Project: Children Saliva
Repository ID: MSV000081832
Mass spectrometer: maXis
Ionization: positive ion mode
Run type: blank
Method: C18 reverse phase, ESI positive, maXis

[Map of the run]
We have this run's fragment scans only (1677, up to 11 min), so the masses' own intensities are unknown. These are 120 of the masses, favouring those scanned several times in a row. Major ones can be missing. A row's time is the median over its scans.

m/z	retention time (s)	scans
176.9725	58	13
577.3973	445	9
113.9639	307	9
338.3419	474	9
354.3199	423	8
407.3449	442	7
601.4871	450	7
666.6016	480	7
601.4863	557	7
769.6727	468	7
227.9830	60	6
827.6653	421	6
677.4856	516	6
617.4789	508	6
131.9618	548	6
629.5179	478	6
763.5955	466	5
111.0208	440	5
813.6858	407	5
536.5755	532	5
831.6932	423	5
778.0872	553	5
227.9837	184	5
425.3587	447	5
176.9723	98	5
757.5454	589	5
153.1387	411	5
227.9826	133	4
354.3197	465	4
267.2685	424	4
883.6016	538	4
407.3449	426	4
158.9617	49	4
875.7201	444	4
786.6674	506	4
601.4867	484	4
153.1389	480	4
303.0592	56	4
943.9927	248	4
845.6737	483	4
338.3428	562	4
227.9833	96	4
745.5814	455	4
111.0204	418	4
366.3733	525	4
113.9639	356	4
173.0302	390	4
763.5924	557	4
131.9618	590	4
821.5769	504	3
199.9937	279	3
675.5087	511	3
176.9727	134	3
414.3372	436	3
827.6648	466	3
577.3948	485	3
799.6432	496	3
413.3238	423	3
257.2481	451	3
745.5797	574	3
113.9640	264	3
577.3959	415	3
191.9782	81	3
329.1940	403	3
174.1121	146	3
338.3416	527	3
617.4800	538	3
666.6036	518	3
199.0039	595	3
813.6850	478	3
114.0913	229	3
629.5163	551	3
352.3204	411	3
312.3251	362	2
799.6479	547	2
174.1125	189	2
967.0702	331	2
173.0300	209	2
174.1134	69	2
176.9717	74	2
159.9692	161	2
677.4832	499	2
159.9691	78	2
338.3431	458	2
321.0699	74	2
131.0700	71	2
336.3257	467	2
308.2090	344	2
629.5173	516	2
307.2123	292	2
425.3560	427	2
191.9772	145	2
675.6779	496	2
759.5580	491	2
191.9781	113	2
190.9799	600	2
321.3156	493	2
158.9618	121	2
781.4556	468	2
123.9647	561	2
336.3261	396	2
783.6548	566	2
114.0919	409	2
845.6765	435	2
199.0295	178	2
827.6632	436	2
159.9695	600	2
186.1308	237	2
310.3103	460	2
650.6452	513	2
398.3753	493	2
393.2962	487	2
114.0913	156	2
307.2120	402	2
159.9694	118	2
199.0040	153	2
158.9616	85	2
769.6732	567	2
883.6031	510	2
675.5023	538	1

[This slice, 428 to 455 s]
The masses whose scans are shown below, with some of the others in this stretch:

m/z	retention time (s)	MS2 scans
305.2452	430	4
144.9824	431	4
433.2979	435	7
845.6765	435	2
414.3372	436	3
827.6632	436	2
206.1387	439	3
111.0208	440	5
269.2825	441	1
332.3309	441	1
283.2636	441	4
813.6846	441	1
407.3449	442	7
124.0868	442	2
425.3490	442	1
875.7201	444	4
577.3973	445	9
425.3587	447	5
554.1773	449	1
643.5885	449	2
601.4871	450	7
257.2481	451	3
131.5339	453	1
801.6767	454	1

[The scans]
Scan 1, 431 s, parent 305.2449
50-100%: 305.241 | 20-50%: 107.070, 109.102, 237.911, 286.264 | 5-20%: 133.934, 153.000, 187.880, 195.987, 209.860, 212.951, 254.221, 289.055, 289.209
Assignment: Unassigned.

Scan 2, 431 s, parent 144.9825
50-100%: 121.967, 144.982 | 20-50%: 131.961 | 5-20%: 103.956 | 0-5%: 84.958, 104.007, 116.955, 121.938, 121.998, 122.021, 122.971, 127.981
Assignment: Reads as inorganic or metal-containing ion. This scan alone may not settle the call. Estimated probability 0.78.

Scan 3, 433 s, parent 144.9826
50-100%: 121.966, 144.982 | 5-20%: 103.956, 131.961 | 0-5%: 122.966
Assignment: Reads as inorganic or metal-containing ion. This scan alone may not settle the call. Estimated probability 0.75.

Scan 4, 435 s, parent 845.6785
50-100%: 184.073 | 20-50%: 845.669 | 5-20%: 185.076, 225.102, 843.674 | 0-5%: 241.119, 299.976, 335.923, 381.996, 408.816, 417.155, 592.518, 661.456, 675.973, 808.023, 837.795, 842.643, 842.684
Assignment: Tentatively the lipid PE 42:2 (C47H90NO8P, [M+NH4]+). Estimated probability 0.57.
Annotated peaks:
- 845.669 = C47H94N2O8P+ precursor
- 225.102 = C14H13N2O+
- 184.073 = C5H15NO4P+

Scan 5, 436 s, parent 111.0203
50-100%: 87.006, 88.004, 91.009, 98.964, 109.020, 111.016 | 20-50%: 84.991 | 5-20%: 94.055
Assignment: Best ion formula, uncertain: C2H8O3P+. This scan alone may not settle the call. Some main peaks are unassigned, so the spectrum may be mixed.

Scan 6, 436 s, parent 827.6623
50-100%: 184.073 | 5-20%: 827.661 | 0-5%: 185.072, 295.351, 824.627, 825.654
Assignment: Best ion formula, uncertain: C47H92N2O7P+. This ion alone may not settle the call. Estimated probability 0.69.
Annotated peaks:
- 184.073 = C5H15NO4P+

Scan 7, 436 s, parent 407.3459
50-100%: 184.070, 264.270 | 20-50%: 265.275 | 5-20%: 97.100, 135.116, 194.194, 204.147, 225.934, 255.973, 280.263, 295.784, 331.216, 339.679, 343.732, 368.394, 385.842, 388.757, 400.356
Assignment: Unknown.

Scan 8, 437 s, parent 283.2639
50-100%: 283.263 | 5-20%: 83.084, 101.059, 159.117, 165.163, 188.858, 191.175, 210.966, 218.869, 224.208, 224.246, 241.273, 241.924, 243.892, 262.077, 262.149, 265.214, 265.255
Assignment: Likely formula C18H34O2 ([M+H]+, ion C18H35O2+).

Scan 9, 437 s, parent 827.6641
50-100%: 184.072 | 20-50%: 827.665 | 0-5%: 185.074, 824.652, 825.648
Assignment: Best ion formula, uncertain: C47H92N2O7P+.
Annotated peaks:
- 827.665 = C47H92N2O7P+ precursor
- 184.072 = C5H15NO4P+

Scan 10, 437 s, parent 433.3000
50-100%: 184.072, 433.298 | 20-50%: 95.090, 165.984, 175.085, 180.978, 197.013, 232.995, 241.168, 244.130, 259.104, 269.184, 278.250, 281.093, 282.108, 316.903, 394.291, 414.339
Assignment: Not annotated.

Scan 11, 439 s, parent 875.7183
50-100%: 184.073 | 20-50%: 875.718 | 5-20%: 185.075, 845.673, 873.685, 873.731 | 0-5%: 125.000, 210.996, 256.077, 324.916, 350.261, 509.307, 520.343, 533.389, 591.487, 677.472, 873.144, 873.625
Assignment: Tentatively the lipid PC 41:1 (C49H96NO8P, [M+NH4]+). Estimated probability 0.57.
Annotated peaks:
- 875.718 = C49H100N2O8P+ precursor
- 845.673 = C47H94N2O8P+
- 184.073 = C5H15NO4P+

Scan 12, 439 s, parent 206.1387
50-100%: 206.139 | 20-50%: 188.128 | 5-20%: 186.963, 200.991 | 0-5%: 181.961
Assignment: Likely formula C9H19NO4 ([M+H]+, ion C9H20NO4+).

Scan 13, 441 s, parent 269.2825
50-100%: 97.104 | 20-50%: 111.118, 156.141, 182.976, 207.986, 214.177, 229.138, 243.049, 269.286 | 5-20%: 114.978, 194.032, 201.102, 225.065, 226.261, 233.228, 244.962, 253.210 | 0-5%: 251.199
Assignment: Best ion formula, uncertain: C18H37O+. This scan alone may not settle the call. Some main peaks are unassigned, so the spectrum may be mixed.

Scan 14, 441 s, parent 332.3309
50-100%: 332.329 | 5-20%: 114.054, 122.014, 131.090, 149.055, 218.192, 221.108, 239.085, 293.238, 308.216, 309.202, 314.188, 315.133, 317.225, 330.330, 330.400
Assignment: Best ion formula, uncertain: C23H42N+.

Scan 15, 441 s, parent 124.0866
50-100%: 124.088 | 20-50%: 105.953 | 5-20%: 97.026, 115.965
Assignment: Best ion formula, uncertain: C6H10N3+. This scan alone may not settle the call.

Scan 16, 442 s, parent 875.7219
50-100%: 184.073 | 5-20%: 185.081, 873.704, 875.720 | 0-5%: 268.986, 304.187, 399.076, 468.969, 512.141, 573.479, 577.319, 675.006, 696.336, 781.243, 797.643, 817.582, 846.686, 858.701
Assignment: Probably PC 41:1, C49H96NO8P, as [M+NH4]+. Estimated probability 0.74.
Annotated peaks:
- 875.720 = C49H100N2O8P+ precursor
- 185.081 = C9H13O4+
- 184.073 = C5H15NO4P+

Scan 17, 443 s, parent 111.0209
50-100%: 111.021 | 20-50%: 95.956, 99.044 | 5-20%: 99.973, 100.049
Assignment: Best ion formula, uncertain: C2H8O3P+. This scan alone may not settle the call.

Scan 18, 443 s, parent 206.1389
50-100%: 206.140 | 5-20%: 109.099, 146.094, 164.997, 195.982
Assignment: Composition C9H20NO4+; not identified further. This scan alone may not settle the call.

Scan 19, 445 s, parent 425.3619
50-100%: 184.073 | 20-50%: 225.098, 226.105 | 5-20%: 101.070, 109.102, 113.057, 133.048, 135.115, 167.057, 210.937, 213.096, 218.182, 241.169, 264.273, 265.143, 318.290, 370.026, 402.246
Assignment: Not annotated.

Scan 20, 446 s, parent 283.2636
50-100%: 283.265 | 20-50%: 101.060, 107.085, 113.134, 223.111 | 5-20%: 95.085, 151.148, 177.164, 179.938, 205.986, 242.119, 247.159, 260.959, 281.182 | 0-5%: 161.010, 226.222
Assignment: Likely formula C18H34O2 ([M+H]+, ion C18H35O2+).

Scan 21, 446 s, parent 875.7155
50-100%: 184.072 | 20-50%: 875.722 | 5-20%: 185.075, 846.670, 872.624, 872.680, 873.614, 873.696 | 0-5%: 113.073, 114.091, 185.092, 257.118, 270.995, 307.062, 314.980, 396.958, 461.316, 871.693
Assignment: Tentatively the lipid PC 41:1 (C49H96NO8P, [M+NH4]+). This scan alone may not settle the call. Estimated probability 0.58.
Annotated peaks:
- 875.722 = C49H100N2O8P+ precursor
- 185.092 = C8H13N2O3+
- 184.072 = C5H15NO4P+

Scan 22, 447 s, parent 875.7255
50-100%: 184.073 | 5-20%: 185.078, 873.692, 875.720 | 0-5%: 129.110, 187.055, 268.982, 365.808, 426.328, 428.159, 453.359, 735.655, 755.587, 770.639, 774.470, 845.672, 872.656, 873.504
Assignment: Tentatively the lipid PE 44:1 (C49H96NO8P, [M+NH4]+). Estimated probability 0.59.
Annotated peaks:
- 875.720 = C49H100N2O8P+ precursor
- 184.073 = C5H15NO4P+

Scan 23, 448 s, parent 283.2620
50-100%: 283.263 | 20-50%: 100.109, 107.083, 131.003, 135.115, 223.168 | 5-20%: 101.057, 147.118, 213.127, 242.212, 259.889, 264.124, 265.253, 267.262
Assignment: Best ion formula, uncertain: C18H35O2+. This scan alone may not settle the call. Some main peaks are unassigned, so the spectrum may be mixed.

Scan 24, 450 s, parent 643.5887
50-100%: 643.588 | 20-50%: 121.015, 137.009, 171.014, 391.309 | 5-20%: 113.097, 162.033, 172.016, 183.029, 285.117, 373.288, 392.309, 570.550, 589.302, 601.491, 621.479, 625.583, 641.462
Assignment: Best ion formula, uncertain: C39H79O6+. This scan alone may not settle the call.

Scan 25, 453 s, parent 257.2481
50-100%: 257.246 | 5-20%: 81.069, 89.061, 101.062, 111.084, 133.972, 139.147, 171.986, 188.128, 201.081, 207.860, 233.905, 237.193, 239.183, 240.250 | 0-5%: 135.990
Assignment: Likely formula C16H32O2 ([M+H]+, ion C16H33O2+).

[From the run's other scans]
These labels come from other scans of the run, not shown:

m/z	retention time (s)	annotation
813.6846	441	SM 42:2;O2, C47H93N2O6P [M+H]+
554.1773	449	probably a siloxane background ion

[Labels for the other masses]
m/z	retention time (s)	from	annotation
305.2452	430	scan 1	unassigned
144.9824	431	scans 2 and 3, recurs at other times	probably an inorganic or metal-containing ion (perhaps background, or a peak's tail)
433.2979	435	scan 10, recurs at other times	unassigned (perhaps background, or a peak's tail)
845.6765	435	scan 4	tentatively PE 42:2, C47H90NO8P [M+NH4]+
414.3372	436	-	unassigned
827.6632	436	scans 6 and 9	tentatively C47H92N2O7P+
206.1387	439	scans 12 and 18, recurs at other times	probably C9H19NO4 [M+H]+ (perhaps background, or a peak's tail)
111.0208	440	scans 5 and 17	tentatively C2H8O3P+ (the spectrum may be mixed)
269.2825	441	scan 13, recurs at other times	tentatively C18H37O+ (the spectrum may be mixed) (perhaps background, or a peak's tail)
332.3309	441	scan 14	tentatively C23H42N+
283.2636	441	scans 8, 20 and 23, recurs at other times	probably C18H34O2 [M+H]+ (perhaps background, or a peak's tail)
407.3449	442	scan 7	unassigned
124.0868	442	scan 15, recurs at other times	tentatively C6H10N3+ (perhaps background, or a peak's tail)
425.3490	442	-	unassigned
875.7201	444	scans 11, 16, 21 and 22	likely PC 41:1, C49H96NO8P [M+NH4]+
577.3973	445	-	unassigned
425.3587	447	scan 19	unassigned
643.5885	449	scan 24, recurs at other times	tentatively C39H79O6+ (perhaps background, or a peak's tail)
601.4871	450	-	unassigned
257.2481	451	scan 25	probably C16H32O2 [M+H]+
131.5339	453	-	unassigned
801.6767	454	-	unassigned